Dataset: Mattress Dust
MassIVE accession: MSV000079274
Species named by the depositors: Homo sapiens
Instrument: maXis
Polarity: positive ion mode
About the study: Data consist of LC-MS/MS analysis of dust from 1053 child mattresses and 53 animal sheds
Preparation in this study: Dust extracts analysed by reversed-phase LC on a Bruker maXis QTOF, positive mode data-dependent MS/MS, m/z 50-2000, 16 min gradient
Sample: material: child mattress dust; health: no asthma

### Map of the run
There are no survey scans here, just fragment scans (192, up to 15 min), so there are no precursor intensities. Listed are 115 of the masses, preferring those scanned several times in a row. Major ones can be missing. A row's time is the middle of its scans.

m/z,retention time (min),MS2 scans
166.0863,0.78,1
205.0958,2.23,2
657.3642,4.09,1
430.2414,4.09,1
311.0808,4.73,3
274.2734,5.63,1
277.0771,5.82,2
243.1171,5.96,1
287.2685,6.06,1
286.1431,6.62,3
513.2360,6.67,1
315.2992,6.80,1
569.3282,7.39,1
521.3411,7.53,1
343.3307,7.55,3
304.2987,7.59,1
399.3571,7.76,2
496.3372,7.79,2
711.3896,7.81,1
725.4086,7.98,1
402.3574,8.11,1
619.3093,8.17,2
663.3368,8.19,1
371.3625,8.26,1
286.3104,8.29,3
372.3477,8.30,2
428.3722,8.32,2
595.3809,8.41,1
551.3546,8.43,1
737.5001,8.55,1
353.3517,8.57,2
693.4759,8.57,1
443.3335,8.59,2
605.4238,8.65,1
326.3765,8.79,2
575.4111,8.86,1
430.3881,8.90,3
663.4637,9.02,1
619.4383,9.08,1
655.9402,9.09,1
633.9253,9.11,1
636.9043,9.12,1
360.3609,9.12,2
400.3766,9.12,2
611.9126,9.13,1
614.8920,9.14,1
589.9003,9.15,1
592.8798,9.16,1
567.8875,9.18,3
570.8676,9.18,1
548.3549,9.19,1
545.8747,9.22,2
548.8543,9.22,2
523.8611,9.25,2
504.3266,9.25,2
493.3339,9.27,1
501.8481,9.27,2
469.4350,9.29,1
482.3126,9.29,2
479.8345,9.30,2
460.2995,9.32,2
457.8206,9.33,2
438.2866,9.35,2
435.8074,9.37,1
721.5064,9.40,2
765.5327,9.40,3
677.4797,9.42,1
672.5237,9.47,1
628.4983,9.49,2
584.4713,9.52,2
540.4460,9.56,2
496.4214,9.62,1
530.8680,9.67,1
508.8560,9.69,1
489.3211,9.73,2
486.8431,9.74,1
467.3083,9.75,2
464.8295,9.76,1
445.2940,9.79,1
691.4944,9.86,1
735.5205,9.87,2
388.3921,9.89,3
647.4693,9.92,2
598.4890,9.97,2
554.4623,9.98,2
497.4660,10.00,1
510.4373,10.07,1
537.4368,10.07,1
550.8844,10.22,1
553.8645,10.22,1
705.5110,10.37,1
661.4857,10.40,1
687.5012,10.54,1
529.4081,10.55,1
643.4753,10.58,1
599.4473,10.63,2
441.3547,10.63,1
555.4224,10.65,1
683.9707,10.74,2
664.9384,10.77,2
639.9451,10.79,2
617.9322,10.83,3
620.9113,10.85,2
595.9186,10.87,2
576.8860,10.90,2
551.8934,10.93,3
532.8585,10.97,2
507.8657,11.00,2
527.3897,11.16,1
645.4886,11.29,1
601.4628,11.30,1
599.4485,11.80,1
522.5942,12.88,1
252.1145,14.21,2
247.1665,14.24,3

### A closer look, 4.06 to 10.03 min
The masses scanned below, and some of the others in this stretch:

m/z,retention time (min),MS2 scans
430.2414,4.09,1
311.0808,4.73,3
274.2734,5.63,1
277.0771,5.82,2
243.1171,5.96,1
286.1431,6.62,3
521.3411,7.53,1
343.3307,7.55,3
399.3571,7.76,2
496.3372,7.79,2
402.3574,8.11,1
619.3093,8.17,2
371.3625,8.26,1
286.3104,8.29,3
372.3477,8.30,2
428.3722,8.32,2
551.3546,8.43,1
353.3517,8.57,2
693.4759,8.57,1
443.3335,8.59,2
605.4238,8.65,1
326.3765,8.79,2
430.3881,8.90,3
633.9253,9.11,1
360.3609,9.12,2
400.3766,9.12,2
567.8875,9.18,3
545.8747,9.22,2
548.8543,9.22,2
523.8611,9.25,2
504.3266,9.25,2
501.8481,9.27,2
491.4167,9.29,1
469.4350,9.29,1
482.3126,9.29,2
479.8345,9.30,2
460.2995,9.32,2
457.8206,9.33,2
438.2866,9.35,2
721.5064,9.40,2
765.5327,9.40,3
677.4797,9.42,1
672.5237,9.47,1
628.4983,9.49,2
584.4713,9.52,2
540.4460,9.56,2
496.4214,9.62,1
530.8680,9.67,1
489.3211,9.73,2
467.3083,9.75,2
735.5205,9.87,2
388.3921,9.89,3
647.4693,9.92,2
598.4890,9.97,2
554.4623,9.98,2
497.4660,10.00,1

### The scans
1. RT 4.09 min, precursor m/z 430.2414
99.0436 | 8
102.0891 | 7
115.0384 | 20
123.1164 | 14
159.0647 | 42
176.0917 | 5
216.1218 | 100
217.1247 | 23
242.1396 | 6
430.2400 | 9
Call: Likely COC(=O)CCC(=O)OCCN1C(C)(C)CC(OC(=O)CCC(=O)OC)CC1(C)C (C21H35NO8, [M+H]+). Class: Carboxylic acids and derivatives.
Candidates for C21H35NO8 [M+H]+, with the chance of each: COC(=O)CCC(=O)OCCN1C(C)(C)CC(OC(=O)CCC(=O)OC)CC1(C)C 0.78 | other 0.22
Peak assignments: 430.2400 C21H36NO8+ precursor | 242.1396 C12H20NO4+ | 216.1218 C10H18NO4+ | 176.0917 C7H14NO4+ | 159.0647 C7H11O4+ from *CCOC(=O)CCC(=O)OC | 123.1164 C9H15+ | 115.0384 C5H7O3+ from *C(=O)CCC(=O)OC | 99.0436 C5H7O2+

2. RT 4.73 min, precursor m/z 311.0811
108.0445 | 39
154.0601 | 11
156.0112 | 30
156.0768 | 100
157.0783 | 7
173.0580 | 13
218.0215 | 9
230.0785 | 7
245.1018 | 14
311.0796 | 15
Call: Likely Sulfadimethoxine, COc1cc(NS(=O)(=O)c2ccc(N)cc2)nc(OC)n1 (C12H14N4O4S, [M+H]+). Class: Benzene and substituted derivatives.
Candidates for C12H14N4O4S [M+H]+, with the chance of each: Sulfadimethoxine, COc1cc(NS(=O)(=O)c2ccc(N)cc2)nc(OC)n1 0.78 | sulphamoprine, COc1cc(OC)nc(NS(=O)(=O)c2ccc(N)cc2)n1 0.09 | Sulfadoxine, COc1ncnc(NS(=O)(=O)c2ccc(N)cc2)c1OC 0.05 | other 0.08
Peak assignments: 311.0796 C12H15N4O4S+ precursor | 245.1018 C12H13N4O2+ (H2O2S lost) | 156.0768 C6H10N3O2+ from *Nc1cc(OC)nc(OC)n1 | 156.0112 C6H6NO2S+ from *S(=O)(=O)c1ccc(N)cc1 | 154.0601 C6H8N3O2+ from *Nc1cc(OC)nc(OC)n1 | 108.0445 C6H6NO+

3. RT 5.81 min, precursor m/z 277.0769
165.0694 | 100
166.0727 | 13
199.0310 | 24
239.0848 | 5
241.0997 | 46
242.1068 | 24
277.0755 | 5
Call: Likely (2-Chlorophenyl)diphenylmethanol, OC(c1ccccc1)(c1ccccc1)c1ccccc1Cl (C19H15ClO, [M+H-H2O]+). Class: Triphenyl compounds.
Candidates for C19H15ClO [M+H-H2O]+, with the chance of each: (2-Chlorophenyl)diphenylmethanol, OC(c1ccccc1)(c1ccccc1)c1ccccc1Cl 0.76 | other 0.24
Peak assignments: 277.0755 C19H14Cl+ precursor | 241.0997 C19H13+ (HCl lost) | 199.0310 C13H8Cl+ (C6H6 lost) | 165.0694 C13H9+

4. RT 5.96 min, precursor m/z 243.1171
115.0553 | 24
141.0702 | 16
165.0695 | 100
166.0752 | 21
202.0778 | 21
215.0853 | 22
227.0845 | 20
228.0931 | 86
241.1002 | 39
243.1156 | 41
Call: Ion formula C19H15+; adduct and structure open.
Candidates for C19H16O [M+H-H2O]+, with the chance of each: 1-naphthalen-1-yl-3-phenylprop-2-en-1-ol, OC(C=Cc1ccccc1)c1cccc2ccccc12 0.08 | 3-naphthalen-2-yl-1-phenylprop-2-en-1-ol, OC(C=Cc1ccc2ccccc2c1)c1ccccc1 0.06 | 1-naphthalen-2-yl-3-phenylprop-2-en-1-ol, OC(C=Cc1ccccc1)c1ccc2ccccc2c1 0.05 | other 0.81
Peak assignments: 243.1156 C19H15+ precursor | 227.0845 C18H11+ (CH4 lost) | 215.0853 C17H11+ (C2H4 lost) | 165.0695 C13H9+ (C6H6 lost) | 141.0702 C11H9+ | 115.0553 C9H7+

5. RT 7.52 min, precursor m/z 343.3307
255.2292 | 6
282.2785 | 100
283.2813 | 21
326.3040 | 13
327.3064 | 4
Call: Ion C20H43N2O2+, likely [M+H]+ of C20H42N2O2; structure open.
Peak assignments: 326.3040 C20H40NO2+ (NH3 lost) | 282.2785 C18H36NO+ (C2H7NO lost) | 255.2292 C16H31O2+ (C4H12N2 lost)

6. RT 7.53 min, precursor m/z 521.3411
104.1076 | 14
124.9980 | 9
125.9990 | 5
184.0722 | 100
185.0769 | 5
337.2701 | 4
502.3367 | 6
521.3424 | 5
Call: Probably LPC 18:2, C26H50NO7P, as [M+H]+. The selected precursor is its M+1 isotope peak.

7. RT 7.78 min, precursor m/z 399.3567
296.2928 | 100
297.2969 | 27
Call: [M+H]+ of C23H46N2O3; probably pendecamaine, CCCCCCCCCCCCCCCC(=O)NCCC[N+](C)(C)CC(=O)[O-] or a near isomer. Class: Carboxylic acids and derivatives.
Peak assignments: 296.2928 C19H38NO+

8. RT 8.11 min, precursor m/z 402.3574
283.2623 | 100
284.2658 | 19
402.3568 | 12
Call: [M]+ of C23H48NO4; probably 2-hexadecanoyloxyethyl-bis(2-hydroxyethyl)-methylazanium, CCCCCCCCCCCCCCCC(=O)OCC[N+](C)(CCO)CCO or a near isomer.
Peak assignments: 402.3568 C23H48NO4+ precursor | 283.2623 C18H35O2+

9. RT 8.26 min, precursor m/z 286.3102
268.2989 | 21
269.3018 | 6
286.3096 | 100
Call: Ion C18H40NO+, likely [M+H]+ of C18H39NO; structure open.
Candidates for C18H39NO [M+H]+, with the chance of each: 1-(pentadecylamino)propan-2-ol, CCCCCCCCCCCCCCCNCC(C)O 0.26 | other 0.74
Peak assignments: 286.3096 C18H40NO+ precursor | 268.2989 C18H38N+ (H2O lost)

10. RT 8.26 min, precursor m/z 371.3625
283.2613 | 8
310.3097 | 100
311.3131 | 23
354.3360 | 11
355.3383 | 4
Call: Ion C22H47N2O2+, likely [M+H]+ of C22H46N2O2; structure open.
Peak assignments: 354.3360 C22H44NO2+ (NH3 lost) | 310.3097 C20H40NO+ (C2H7NO lost) | 283.2613 C18H35O2+ (C4H12N2 lost)

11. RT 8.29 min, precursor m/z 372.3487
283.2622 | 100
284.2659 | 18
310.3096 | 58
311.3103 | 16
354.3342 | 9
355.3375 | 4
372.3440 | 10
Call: Ion C22H46NO3+, likely [M+H]+ of C22H45NO3; structure open.
Candidates for C22H46NO3 [M]+, with the chance of each: 2-hexadecanoyloxyethyl-(2-hydroxyethyl)-dimethylazanium, CCCCCCCCCCCCCCCC(=O)OCC[N+](C)(C)CCO 0.11 | other 0.89
Peak assignments: 372.3440 C22H46NO3+ precursor | 354.3342 C22H44NO2+ (H2O lost) | 310.3096 C20H40NO+ (C2H6O2 lost) | 283.2622 C18H35O2+ (C4H11NO lost)

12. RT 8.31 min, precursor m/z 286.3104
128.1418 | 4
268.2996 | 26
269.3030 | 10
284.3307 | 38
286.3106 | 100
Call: Ion formula C18H40NO+; adduct and structure open. A better scan would help confirm this.

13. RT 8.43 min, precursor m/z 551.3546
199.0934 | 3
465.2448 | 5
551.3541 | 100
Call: Best ion formula, uncertain: C31H51O8+. A better scan would help confirm this.
Peak assignments: 551.3541 C31H51O8+ precursor | 465.2448 C25H37O8+ (C6H14 lost)

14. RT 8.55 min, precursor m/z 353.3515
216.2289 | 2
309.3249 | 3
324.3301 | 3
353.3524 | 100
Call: Ion formula C22H45N2O+; adduct and structure open. A better scan would help confirm this.

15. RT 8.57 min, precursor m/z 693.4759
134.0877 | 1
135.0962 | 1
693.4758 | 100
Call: Best ion formula, uncertain: C34H70NaO12+. Another ion of the same compound would help confirm this.

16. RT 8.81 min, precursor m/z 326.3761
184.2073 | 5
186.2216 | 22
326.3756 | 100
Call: Ion formula C22H48N+; adduct and structure open. Class: Organonitrogen compounds. A better scan would help confirm this.
Peak assignments: 326.3756 C22H48N+ precursor | 186.2216 C12H28N+ | 184.2073 C12H26N+

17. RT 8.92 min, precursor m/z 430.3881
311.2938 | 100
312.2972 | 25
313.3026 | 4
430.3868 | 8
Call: [M]+ of C25H52NO4; a weak lead is bis(2-hydroxyethyl)-methyl-(2-octadecanoyloxyethyl)azanium, CCCCCCCCCCCCCCCCCC(=O)OCC[N+](C)(CCO)CCO or something close to it.
Peak assignments: 430.3868 C25H52NO4+ precursor | 311.2938 C20H39O2+

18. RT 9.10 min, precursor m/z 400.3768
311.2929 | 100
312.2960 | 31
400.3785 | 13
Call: [M]+ of C24H50NO3; a weak lead is 2-hydroxyethyl-dimethyl-(2-octadecanoyloxyethyl)azanium, CCCCCCCCCCCCCCCCCC(=O)OCC[N+](C)(C)CCO or something close to it.
Peak assignments: 400.3785 C24H50NO3+ precursor | 311.2929 C20H39O2+ (C4H11NO lost)

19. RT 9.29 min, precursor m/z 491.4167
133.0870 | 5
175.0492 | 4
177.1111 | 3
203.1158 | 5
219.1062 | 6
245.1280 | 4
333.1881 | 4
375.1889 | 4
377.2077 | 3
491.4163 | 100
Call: Ion formula C28H56N2NaO3+; adduct and structure open. Another ion of the same compound would help confirm this.

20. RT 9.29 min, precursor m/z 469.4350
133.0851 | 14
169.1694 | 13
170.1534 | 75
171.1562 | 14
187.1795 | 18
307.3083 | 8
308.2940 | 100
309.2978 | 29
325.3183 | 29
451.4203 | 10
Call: Ion C28H57N2O3+, likely [M+H]+ of C28H56N2O3; structure open. Class: Fatty Acyls.
Candidates for C28H56N2O3 [M+H]+, with the chance of each: 12-hydroxy-N-[2-(octanoylamino)ethyl]octadecanamide, CCCCCCCC(=O)NCCNC(=O)CCCCCCCCCCC(O)CCCCCC 0.48 | other 0.52
Peak assignments: 451.4203 C28H55N2O2+ (H2O lost) | 325.3183 C20H41N2O+ | 308.2940 C20H38NO+ | 307.3083 C20H39N2+ | 187.1795 C10H23N2O+ | 170.1534 C10H20NO+ | 169.1694 C10H21N2+

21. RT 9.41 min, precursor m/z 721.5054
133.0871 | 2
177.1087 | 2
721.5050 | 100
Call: Best ion formula, uncertain: C36H74NaO12+. Another ion of the same compound would help confirm this.

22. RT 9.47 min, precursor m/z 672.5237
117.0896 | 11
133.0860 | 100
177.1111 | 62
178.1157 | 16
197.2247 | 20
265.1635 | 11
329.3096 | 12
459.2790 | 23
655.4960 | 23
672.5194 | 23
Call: Ion C34H74NO11+, likely [M+NH4]+ of C34H70O11; structure open. Class: Organooxygen compounds.
Candidates for C34H70O11 [M+NH4]+, with the chance of each: CCCCCCCCCCCCCCOCCOCCOCCOCCOCCOCCOCCOCCOCCOCCO 0.44 | other 0.56
Peak assignments: 672.5194 C34H74NO11+ precursor | 655.4960 C34H71O11+ (NH3 lost) | 459.2790 C20H43O11+ | 265.1635 C12H25O6+ | 197.2247 C14H29+ | 117.0896 C6H13O2+

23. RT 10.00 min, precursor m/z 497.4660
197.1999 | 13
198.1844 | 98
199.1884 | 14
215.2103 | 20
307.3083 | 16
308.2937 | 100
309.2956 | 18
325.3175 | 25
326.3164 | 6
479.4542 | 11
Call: Ion C30H61N2O3+, likely [M+H]+ of C30H60N2O3; structure open. Class: Fatty Acyls.
Candidates for C30H60N2O3 [M+H]+, with the chance of each: N-[2-(decanoylamino)ethyl]-12-hydroxyoctadecanamide, CCCCCCCCCC(=O)NCCNC(=O)CCCCCCCCCCC(O)CCCCCC 0.48 | other 0.52
Peak assignments: 479.4542 C30H59N2O2+ (H2O lost) | 325.3175 C20H41N2O+ | 308.2937 C20H38NO+ | 307.3083 C20H39N2+ | 215.2103 C12H27N2O+ | 198.1844 C12H24NO+ | 197.1999 C12H25N2+

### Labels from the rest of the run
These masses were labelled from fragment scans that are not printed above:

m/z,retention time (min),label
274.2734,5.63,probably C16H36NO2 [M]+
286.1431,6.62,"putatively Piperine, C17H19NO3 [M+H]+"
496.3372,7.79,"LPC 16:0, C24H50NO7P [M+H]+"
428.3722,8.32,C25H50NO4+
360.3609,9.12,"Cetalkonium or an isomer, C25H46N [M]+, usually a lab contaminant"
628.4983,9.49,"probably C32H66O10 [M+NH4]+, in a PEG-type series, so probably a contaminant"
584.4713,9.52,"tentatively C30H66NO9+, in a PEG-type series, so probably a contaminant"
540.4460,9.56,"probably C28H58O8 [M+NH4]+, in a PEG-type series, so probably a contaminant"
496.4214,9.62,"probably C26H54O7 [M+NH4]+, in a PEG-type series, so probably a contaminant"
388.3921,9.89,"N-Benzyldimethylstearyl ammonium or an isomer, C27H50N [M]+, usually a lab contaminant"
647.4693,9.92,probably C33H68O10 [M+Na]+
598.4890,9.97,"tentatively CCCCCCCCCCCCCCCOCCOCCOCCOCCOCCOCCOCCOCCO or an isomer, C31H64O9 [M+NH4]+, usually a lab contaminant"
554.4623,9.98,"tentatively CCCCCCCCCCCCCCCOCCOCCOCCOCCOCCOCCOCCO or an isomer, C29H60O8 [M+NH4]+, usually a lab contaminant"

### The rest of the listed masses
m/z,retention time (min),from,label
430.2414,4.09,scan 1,"likely COC(=O)CCC(=O)OCCN1C(C)(C)CC(OC(=O)CCC(=O)OC)CC1(C)C, C21H35NO8 [M+H]+, usually a lab contaminant"
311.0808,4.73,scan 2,"likely Sulfadimethoxine, C12H14N4O4S [M+H]+, often an added standard"
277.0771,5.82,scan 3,"likely (2-Chlorophenyl)diphenylmethanol, C19H15ClO [M+H-H2O]+"
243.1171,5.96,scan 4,C19H15+
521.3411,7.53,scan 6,perhaps an isotope peak of C26H51NO7P+
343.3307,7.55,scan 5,probably C20H42N2O2 [M+H]+
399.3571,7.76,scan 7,"likely pendecamaine or an isomer, C23H46N2O3 [M+H]+, usually a lab contaminant"
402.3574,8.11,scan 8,"likely 2-hexadecanoyloxyethyl-bis(2-hydroxyethyl)-methylazanium or an isomer, C23H48NO4 [M]+, usually a lab contaminant"
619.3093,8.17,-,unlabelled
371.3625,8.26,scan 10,probably C22H46N2O2 [M+H]+
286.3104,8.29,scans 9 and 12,probably C18H39NO [M+H]+
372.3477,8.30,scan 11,probably C22H45NO3 [M+H]+
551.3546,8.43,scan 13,tentatively C31H51O8+
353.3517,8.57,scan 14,probably C22H45N2O+
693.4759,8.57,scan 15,tentatively C34H70NaO12+
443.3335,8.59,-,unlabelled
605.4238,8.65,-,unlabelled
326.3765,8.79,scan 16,probably C22H48N+
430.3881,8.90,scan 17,"tentatively bis(2-hydroxyethyl)-methyl-(2-octadecanoyloxyethyl)azanium or an isomer, C25H52NO4 [M]+, usually a lab contaminant"
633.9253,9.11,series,"probably an ethoxylated polymer, in a series 44.026 Da apart in neutral mass"
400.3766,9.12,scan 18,"tentatively 2-hydroxyethyl-dimethyl-(2-octadecanoyloxyethyl)azanium or an isomer, C24H50NO3 [M]+, usually a lab contaminant"
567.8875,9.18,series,"probably an ethoxylated polymer, in a series 44.026 Da apart in neutral mass"
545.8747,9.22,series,"probably an ethoxylated polymer, in a series 44.026 Da apart in neutral mass"
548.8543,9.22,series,"probably an ethoxylated polymer, in a series 44.026 Da apart in neutral mass"
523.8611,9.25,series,"probably an ethoxylated polymer, in a series 44.026 Da apart in neutral mass"
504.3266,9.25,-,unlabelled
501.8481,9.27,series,"probably an ethoxylated polymer, in a series 44.026 Da apart in neutral mass"
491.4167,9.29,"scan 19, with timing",probably [M+Na]+ of the molecule that gives 469.4350 (C28H56N2O3)
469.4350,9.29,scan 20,probably C28H56N2O3 [M+H]+
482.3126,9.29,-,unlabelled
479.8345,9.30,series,"probably an ethoxylated polymer, in a series 44.026 Da apart in neutral mass"
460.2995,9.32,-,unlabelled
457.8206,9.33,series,"probably an ethoxylated polymer, in a series 44.026 Da apart in neutral mass"
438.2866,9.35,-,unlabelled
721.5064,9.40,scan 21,tentatively C36H74NaO12+
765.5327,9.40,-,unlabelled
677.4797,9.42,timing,"probably [M+Na]+ of the molecule that gives 672.5237 (C34H70O11), in a PEG-type series, so probably a contaminant"
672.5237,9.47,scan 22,"probably C34H70O11 [M+NH4]+, in a PEG-type series, so probably a contaminant"
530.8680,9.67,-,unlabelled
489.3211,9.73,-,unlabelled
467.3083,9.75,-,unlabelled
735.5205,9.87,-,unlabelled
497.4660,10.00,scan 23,probably C30H60N2O3 [M+H]+

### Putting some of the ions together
- At 9.29 min, 2 masses probably come from one molecule, C28H56N2O3: 469.4350 [M+H]+ and 491.4167 [M+Na]+.
- At 9.47 min, 2 masses probably come from one molecule, C34H70O11, in a PEG-type series, so probably a contaminant: 672.5237 [M+NH4]+ and 677.4797 [M+Na]+.